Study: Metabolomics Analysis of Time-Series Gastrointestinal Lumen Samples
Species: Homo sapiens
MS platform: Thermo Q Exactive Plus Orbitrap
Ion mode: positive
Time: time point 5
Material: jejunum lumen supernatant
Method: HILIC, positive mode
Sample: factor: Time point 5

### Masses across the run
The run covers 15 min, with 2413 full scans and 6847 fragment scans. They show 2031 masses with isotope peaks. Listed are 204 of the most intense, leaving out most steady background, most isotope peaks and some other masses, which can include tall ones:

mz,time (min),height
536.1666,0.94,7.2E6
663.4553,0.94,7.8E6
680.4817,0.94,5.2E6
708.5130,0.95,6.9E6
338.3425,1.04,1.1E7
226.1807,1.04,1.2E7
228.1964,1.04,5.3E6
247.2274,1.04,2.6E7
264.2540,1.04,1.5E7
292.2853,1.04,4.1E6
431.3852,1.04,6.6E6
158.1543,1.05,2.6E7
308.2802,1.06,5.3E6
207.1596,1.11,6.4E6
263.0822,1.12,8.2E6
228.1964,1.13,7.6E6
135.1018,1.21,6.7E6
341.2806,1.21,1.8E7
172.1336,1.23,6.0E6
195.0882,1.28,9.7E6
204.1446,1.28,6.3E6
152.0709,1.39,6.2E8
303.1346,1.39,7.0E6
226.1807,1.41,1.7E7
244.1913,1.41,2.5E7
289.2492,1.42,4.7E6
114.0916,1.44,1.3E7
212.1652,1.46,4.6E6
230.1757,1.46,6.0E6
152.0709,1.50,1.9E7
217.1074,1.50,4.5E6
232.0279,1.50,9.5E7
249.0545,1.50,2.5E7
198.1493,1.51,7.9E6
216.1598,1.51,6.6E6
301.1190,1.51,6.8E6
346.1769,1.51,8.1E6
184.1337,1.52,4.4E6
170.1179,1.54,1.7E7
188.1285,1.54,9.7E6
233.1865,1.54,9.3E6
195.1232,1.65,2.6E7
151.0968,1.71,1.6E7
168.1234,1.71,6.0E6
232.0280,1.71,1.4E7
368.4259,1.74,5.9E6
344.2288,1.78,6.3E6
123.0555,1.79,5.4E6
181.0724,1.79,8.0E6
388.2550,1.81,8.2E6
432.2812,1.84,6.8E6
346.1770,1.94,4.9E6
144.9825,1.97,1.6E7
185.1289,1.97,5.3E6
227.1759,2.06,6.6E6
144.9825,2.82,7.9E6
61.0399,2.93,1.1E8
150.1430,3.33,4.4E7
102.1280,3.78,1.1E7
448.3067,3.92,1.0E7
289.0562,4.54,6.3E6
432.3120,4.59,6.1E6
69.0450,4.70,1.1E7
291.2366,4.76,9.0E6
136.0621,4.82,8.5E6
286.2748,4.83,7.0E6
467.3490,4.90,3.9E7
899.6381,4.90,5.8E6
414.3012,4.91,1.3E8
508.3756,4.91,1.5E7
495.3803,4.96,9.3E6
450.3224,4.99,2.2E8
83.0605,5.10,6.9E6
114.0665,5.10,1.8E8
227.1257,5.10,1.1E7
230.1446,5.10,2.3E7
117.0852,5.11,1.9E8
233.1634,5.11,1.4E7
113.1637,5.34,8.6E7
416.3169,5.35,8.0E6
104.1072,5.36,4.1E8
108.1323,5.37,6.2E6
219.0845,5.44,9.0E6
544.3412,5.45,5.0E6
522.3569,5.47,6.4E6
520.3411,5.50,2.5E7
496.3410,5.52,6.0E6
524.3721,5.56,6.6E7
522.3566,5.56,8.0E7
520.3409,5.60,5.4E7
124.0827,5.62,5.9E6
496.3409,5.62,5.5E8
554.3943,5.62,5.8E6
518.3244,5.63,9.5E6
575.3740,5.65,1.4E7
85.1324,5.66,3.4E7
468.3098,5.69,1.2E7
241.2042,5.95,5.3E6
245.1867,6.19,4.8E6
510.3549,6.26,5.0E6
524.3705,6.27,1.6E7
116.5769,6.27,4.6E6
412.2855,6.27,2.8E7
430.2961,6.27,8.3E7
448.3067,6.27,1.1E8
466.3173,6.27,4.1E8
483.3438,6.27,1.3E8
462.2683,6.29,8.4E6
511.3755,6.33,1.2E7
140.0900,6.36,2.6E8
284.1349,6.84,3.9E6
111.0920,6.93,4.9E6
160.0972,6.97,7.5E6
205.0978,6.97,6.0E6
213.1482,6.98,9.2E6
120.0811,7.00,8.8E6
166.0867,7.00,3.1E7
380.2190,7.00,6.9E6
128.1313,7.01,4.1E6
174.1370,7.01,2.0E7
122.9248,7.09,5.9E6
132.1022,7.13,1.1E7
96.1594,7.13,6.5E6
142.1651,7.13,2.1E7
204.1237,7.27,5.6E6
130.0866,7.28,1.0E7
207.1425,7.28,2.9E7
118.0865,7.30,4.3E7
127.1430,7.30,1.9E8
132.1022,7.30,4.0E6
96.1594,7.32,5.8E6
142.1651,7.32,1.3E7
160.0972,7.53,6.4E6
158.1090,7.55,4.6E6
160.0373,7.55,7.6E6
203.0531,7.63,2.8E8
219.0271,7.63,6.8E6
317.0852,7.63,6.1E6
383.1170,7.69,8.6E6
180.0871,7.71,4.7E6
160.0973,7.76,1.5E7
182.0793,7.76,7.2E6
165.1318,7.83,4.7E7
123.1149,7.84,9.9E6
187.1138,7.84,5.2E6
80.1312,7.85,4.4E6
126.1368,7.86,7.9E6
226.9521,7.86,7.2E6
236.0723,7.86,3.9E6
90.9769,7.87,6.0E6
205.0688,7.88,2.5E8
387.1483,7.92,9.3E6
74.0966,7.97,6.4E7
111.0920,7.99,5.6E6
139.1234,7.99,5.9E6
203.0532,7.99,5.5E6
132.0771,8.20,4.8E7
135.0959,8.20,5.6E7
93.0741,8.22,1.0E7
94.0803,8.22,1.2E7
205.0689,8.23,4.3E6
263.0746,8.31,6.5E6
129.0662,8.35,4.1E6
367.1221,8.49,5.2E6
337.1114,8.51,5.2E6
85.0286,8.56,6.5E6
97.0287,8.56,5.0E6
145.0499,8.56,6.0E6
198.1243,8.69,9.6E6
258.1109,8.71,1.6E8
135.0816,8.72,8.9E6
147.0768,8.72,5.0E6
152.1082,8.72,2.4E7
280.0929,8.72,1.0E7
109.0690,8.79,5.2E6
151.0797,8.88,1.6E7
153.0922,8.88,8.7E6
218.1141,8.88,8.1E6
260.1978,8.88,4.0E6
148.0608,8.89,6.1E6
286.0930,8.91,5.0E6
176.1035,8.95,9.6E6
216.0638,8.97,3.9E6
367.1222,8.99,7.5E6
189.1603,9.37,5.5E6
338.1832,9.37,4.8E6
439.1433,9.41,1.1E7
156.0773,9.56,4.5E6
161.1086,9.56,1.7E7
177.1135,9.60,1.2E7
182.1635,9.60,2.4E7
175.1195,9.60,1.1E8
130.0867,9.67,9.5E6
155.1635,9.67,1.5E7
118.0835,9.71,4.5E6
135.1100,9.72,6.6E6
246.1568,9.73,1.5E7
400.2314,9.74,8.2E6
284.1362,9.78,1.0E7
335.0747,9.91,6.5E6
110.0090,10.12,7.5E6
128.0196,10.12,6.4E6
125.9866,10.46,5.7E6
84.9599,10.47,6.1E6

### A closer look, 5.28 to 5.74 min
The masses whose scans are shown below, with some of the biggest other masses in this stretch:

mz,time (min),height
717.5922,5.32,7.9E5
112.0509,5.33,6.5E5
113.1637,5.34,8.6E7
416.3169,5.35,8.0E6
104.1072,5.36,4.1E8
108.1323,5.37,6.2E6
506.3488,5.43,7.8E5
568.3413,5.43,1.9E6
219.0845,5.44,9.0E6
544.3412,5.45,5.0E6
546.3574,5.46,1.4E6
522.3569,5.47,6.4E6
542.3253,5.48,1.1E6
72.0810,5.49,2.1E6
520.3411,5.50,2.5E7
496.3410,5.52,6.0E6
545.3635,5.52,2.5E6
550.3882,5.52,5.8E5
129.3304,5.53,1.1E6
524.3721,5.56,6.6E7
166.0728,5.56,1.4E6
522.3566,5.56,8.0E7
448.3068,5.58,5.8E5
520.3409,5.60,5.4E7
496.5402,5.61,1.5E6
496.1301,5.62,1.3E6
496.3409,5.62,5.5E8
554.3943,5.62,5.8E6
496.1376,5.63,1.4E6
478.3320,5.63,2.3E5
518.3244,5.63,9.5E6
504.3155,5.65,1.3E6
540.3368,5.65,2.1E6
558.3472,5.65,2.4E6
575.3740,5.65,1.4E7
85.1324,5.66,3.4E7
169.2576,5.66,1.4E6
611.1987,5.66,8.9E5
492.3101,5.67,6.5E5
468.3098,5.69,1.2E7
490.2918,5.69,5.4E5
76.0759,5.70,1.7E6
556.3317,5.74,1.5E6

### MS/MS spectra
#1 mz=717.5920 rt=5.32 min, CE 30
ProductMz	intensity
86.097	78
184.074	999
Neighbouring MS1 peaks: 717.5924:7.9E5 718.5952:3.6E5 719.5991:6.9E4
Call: [M+H]+ of SM 35:1;O2, C40H81N2O6P (rule-based lipid annotation). Only the total of carbons and double bonds is known.
Assigned peaks:
- 86.097 C5H12N+
- 184.074 C5H15NO4P+

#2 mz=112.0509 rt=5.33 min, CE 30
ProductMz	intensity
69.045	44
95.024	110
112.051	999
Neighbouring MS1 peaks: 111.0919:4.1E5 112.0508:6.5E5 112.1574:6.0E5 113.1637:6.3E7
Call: C4H6N3O+; most likely C4H5N3O as [M+H]+. No structure assigned.
Assigned peaks:
- 69.045 C3H5N2+ (HNCO lost)
- 95.024 C4H3N2O+ (NH3 lost)
- 112.051 precursor
Chance of each structure for C4H5N3O [M+H]+:
- Cytosine, N=c1ccnc(O)[nH]1: 0.26
- 4-methanimidoyl-1,3-dihydroimidazol-2-one, N=Cc1c[nH]c(=O)[nH]1: 0.03
- none of these: 0.71

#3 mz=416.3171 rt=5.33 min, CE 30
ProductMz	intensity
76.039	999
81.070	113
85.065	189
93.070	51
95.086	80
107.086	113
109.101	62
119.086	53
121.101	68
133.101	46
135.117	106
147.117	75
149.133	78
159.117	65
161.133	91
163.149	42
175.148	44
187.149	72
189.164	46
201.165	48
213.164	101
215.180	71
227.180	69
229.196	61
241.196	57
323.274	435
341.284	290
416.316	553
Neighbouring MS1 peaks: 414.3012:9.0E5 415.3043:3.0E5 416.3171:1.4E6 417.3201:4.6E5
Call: Composition C26H42NO3+; not identified further. Class: Steroids and steroid derivatives.
Assigned peaks:
- 76.039 C2H6NO2+
- 81.070 C6H9+
- 85.065 C5H9O+
- 93.070 C7H9+
- 95.086 C7H11+
- 107.086 C8H11+
- 109.101 C8H13+
- 119.086 C9H11+
- 121.101 C9H13+
- 133.101 C10H13+
- 135.117 C10H15+
- 147.117 C11H15+
- 149.133 C11H17+
- 159.117 C12H15+
- 161.133 C12H17+
- 163.149 C12H19+
- 175.148 C13H19+
- 187.149 C14H19+
- 189.164 C14H21+
- 201.165 C15H21+
- 213.164 C16H21+
- 215.180 C16H23+
- 227.180 C17H23+
- 229.196 C17H25+
- 241.196 C18H25+
- 323.274 C24H35+ (C2H7NO3 lost)
- 341.284 C24H37O+ (C2H5NO2 lost)
- 416.316 precursor

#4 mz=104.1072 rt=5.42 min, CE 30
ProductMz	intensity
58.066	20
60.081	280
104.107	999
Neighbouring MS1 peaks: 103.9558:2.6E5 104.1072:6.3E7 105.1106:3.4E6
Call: Composition C5H14NO+; not identified further. Class: Organonitrogen compounds. Possibly formed in the source.
Assigned peaks:
- 58.066 C3H8N+ (C2H6O lost)
- 60.081 C3H10N+ (C2H4O lost)
- 104.107 precursor

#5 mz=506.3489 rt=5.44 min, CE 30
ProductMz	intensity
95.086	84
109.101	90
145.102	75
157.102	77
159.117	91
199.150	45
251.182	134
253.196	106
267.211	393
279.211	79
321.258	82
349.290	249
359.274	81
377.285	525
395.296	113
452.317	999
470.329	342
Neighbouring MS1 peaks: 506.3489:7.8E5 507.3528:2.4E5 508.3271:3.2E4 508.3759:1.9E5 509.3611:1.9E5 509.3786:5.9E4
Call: C29H48NO6+; most likely C29H47NO6 as [M+H]+. No structure assigned. Class: Steroids and steroid derivatives.
Assigned peaks:
- 95.086 C7H11+
- 109.101 C8H13+
- 145.102 C11H13+
- 157.102 C12H13+
- 159.117 C12H15+
- 199.150 C15H19+
- 253.196 C19H25+
- 267.211 C20H27+
- 349.290 C26H37+
- 359.274 C27H35+
- 377.285 C27H37O+
- 395.296 C27H39O2+
- 452.317 C29H42NO3+ (3 H2O lost)
- 470.329 C29H44NO4+ (2 H2O lost)

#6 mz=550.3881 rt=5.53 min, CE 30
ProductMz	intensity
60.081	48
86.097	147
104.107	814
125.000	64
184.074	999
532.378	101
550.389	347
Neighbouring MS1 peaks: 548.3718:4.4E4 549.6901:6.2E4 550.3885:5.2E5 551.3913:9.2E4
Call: [M+H]+ of LPC 20:1, C28H56NO7P (rule-based lipid annotation).
Assigned peaks:
- 60.081 C3H10N+
- 86.097 C5H12N+
- 104.107 C5H14NO+
- 125.000 C2H6O4P+
- 184.074 C5H15NO4P+
- 532.378 C28H55NO6P+ (H2O lost)
- 550.389 precursor

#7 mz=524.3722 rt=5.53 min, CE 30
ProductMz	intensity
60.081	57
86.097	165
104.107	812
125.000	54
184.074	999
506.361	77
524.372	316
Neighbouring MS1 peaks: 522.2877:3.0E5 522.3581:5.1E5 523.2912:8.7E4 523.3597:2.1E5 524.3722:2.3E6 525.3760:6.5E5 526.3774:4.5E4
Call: Fragments are those of a lysophosphatidylcholine. Mass fits LPC 18:0, C26H54NO7P, as [M+H]+.
Assigned peaks:
- 60.081 C3H10N+
- 86.097 C5H12N+
- 104.107 C5H14NO+
- 125.000 C2H6O4P+
- 184.074 C5H15NO4P+
- 506.361 C26H53NO6P+ (H2O lost)
- 524.372 precursor

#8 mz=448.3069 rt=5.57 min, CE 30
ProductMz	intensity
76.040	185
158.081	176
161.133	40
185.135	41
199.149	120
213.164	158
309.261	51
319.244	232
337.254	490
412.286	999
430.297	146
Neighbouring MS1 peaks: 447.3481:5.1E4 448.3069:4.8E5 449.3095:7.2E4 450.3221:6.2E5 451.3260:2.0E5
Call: Composition C26H42NO5+; not identified further. Class: Steroids and steroid derivatives.
Assigned peaks:
- 76.040 C2H6NO2+
- 158.081 C7H12NO3+
- 161.133 C12H17+
- 199.149 C15H19+
- 213.164 C16H21+
- 337.254 C24H33O+
- 412.286 C26H38NO3+ (2 H2O lost)
- 430.297 C26H40NO4+ (H2O lost)

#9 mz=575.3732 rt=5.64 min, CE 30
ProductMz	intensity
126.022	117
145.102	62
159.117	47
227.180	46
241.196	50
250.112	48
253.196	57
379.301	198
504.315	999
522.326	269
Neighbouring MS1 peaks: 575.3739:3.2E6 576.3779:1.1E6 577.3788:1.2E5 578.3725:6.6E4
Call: Level 3: related to the [M+NH4]+ ion of trihydroxycholestanoic acid, CC(CCCC(C)C1CCC2C3C(O)CC4CC(O)CCC4(C)C3CC(O)C12C)C(=O)O, with +C2H5NO2S (+107.0041 Da). Formula C29H51NO7S, [M+NH4]+. Most simply taurine added as an amide, position undetermined. The scaffold is a hypothesis.
Assigned peaks:
- 145.102 C11H13+
- 159.117 C12H15+
- 227.180 C17H23+
- 241.196 C18H25+
- 253.196 C19H25+
- 504.315 C29H46NO4S+
- 522.326 C29H48NO5S+ (2 H2O + NH3 lost)

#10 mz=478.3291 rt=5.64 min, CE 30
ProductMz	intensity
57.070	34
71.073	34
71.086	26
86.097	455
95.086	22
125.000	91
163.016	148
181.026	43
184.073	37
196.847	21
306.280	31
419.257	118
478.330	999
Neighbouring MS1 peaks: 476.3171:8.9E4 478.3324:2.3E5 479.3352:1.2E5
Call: Likely the lipid LPC 16:0 (C24H50NO7P, [M+H-H2O]+).
Assigned peaks:
- 57.070 C4H9+
- 71.086 C5H11+
- 86.097 C5H12N+
- 95.086 C7H11+
- 125.000 C2H6O4P+
- 163.016 C5H8O4P+
- 181.026 C5H10O5P+
- 184.073 C5H15NO4P+
- 306.280 C20H36NO+
- 419.257 C21H40O6P+ (C3H9N lost)
- 478.330 precursor

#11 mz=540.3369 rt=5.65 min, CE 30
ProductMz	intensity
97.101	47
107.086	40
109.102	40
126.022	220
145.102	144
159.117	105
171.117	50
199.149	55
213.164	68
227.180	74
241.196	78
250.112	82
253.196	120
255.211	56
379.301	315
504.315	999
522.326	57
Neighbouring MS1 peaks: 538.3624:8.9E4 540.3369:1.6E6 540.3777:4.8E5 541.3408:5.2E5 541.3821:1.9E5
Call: Appears at about the same time as scan 9, and the two masses fit one molecule, C29H51NO7S, as [M+NH4]+ there and [M+H-H2O]+ here. The ion is then C29H50NO6S+.
Assigned peaks:
- 107.086 C8H11+
- 109.102 C8H13+
- 126.022 C2H8NO3S+
- 145.102 C11H13+
- 159.117 C12H15+
- 171.117 C13H15+
- 199.149 C15H19+
- 213.164 C16H21+
- 241.196 C18H25+
- 255.211 C19H27+
- 379.301 C27H39O+
- 504.315 C29H46NO4S+ (2 H2O lost)
- 522.326 C29H48NO5S+ (H2O lost)

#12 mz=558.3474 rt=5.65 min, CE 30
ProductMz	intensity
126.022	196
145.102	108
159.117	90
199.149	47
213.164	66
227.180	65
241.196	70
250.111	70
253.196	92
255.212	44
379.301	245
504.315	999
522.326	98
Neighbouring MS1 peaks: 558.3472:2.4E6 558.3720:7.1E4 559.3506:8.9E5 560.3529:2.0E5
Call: Elutes with scan 9, and together they fit one molecule, C29H51NO7S, as [M+NH4]+ there and [M+H]+ here. So this ion is probably C29H52NO7S+.
Assigned peaks:
- 126.022 C2H8NO3S+
- 145.102 C11H13+
- 159.117 C12H15+
- 199.149 C15H19+
- 213.164 C16H21+
- 227.180 C17H23+
- 250.111 C10H20NO4S+
- 253.196 C19H25+
- 379.301 C27H39O+
- 504.315 C29H46NO4S+ (3 H2O lost)
- 522.326 C29H48NO5S+ (2 H2O lost)

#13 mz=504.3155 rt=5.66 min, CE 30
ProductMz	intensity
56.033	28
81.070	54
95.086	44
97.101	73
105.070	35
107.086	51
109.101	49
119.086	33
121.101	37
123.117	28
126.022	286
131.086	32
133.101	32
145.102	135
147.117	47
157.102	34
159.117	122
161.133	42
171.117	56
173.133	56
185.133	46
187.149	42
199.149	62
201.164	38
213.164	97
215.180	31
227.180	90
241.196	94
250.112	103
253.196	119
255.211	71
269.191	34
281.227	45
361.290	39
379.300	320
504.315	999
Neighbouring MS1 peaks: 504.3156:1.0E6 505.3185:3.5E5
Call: Appears at about the same time as scan 9, which has this ion among its fragments, so it may be a piece formed before the scan. Going by this scan only: Composition C29H46NO4S+; not identified further. Another ion of the same compound would help confirm this.
Assigned peaks:
- 81.070 C6H9+
- 95.086 C7H11+
- 97.101 C7H13+
- 105.070 C8H9+
- 107.086 C8H11+
- 109.101 C8H13+
- 119.086 C9H11+
- 121.101 C9H13+
- 123.117 C9H15+
- 126.022 C2H8NO3S+
- 131.086 C10H11+
- 133.101 C10H13+
- 145.102 C11H13+
- 147.117 C11H15+
- 157.102 C12H13+
- 159.117 C12H15+
- 161.133 C12H17+
- 171.117 C13H15+
- 173.133 C13H17+
- 185.133 C14H17+
- 187.149 C14H19+
- 199.149 C15H19+
- 201.164 C15H21+
- 213.164 C16H21+
- 215.180 C16H23+
- 227.180 C17H23+
- 241.196 C18H25+
- 250.112 C10H20NO4S+
- 253.196 C19H25+
- 255.211 C19H27+
- 269.191 C19H25O+
- 281.227 C21H29+
- 361.290 C27H37+
- 379.300 C27H39O+
- 504.315 precursor

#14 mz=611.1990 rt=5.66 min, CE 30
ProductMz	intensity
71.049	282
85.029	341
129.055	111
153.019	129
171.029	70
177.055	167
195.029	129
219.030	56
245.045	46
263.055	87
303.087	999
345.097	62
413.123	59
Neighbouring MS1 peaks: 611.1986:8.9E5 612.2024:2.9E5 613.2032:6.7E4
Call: [M+H]+ of C28H34O15: Neohesperidin, COc1ccc(C2CC(=O)c3c(O)cc(OC4OC(CO)C(O)C(O)C4OC4OC(C)C(O)C(O)C4O)cc3O2)cc1O, or an isomer much like it. Class: Flavonoids.
Assigned peaks:
- 71.049 C4H7O+
- 85.029 C4H5O2+
- 129.055 C6H9O3+
- 153.019 C7H5O4+
- 171.029 C7H7O5+
- 177.055 C10H9O3+
- 195.029 C9H7O5+
- 219.030 C11H7O5+
- 245.045 C13H9O5+
- 263.055 C13H11O6+
- 303.087 C16H15O6+
- 345.097 C18H17O7+

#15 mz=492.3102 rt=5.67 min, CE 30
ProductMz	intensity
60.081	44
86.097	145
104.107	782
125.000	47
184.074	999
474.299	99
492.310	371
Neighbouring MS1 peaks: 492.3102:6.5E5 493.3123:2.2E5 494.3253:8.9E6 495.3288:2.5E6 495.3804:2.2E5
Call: lysophosphatidylcholine; LPC 16:2; C24H46NO7P; [M+H]+.
Assigned peaks:
- 60.081 C3H10N+
- 86.097 C5H12N+
- 104.107 C5H14NO+
- 125.000 C2H6O4P+
- 184.074 C5H15NO4P+
- 474.299 C24H45NO6P+ (H2O lost)
- 492.310 precursor

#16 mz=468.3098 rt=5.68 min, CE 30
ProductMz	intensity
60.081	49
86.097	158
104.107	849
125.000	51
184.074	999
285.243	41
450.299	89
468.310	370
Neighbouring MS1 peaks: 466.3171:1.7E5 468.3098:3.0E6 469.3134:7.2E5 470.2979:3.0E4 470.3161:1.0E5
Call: lysophosphatidylcholine; LPC 14:0; C22H46NO7P; [M+H]+.
Assigned peaks:
- 60.081 C3H10N+
- 86.097 C5H12N+
- 104.107 C5H14NO+
- 125.000 C2H6O4P+
- 184.074 C5H15NO4P+
- 285.243 C17H33O3+
- 450.299 C22H45NO6P+ (H2O lost)
- 468.310 precursor

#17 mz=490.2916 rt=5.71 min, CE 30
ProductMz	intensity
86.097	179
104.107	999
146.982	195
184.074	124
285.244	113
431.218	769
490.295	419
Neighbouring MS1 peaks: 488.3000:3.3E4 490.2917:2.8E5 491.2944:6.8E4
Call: Appears at about the same time as scan 16, and the two masses fit one molecule, C22H46NO7P, as [M+H]+ there and [M+Na]+ here. C22H46NO7P, seen as [M+Na]+: LPC 14:0. (lysophosphatidylcholine).
Assigned peaks:
- 86.097 C5H12N+
- 104.107 C5H14NO+
- 146.982 C2H5NaO4P+
- 285.244 C17H33O3+
- 431.218 C19H37NaO7P+ (C3H9N lost)
- 490.295 precursor

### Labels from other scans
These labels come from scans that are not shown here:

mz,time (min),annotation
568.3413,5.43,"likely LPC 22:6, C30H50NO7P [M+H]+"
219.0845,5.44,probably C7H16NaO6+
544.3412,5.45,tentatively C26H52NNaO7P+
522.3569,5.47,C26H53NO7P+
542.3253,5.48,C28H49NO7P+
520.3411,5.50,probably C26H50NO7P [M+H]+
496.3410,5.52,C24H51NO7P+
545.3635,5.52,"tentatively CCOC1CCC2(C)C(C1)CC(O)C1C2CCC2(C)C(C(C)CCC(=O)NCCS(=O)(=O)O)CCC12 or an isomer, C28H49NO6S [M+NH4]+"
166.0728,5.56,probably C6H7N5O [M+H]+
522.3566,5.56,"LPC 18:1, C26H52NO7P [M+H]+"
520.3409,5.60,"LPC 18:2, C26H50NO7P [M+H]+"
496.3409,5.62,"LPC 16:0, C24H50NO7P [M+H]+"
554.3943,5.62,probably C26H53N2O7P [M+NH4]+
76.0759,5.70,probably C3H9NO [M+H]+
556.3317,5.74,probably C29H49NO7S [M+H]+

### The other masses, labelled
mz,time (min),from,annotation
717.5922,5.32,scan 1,"SM 35:1;O2, C40H81N2O6P [M+H]+"
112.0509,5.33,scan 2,probably C4H5N3O [M+H]+
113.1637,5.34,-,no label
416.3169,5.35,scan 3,C26H42NO3+
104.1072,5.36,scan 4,C5H14NO+
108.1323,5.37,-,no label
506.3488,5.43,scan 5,probably C29H47NO6 [M+H]+
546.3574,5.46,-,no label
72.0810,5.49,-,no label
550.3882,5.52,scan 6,"LPC 20:1, C28H56NO7P [M+H]+"
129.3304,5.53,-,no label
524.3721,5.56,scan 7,"LPC 18:0, C26H54NO7P [M+H]+"
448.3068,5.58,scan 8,C26H42NO5+
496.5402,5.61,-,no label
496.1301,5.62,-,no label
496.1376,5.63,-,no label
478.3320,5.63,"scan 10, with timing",probably [M+H-H2O]+ of the molecule that gives 496.3409 (LPC 16:0)
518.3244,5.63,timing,probably [M+Na]+ of the molecule that gives 496.3409 (LPC 16:0)
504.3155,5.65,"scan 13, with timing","C29H46NO4S+, probably an in-source fragment of the molecule that gives 575.3740 (C29H51NO7S)"
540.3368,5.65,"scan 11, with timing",probably [M+H-H2O]+ of the molecule that gives 575.3740 (C29H51NO7S)
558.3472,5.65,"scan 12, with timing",probably [M+H]+ of the molecule that gives 575.3740 (C29H51NO7S)
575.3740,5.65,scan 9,probably C29H51NO7S [M+NH4]+
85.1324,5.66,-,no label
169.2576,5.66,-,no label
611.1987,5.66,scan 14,"Neohesperidin or an isomer, C28H34O15 [M+H]+"
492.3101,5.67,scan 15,"LPC 16:2, C24H46NO7P [M+H]+"
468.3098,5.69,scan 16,"LPC 14:0, C22H46NO7P [M+H]+"
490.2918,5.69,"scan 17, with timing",probably [M+Na]+ of the molecule that gives 468.3098 (LPC 14:0)

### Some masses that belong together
- At 5.62 min, 3 masses probably come from one molecule, LPC 16:0 (C24H50NO7P): 496.3409 [M+H]+, 518.3244 [M+Na]+ and 478.3320 [M+H-H2O]+.
- At 5.65 min, 4 masses probably come from one molecule, C29H51NO7S: 575.3740 [M+NH4]+, 558.3472 [M+H]+, 540.3368 [M+H-H2O]+ and 504.3155 fragment.
- At 5.69 min, 2 masses probably come from one molecule, LPC 14:0 (C22H46NO7P): 468.3098 [M+H]+ and 490.2918 [M+Na]+.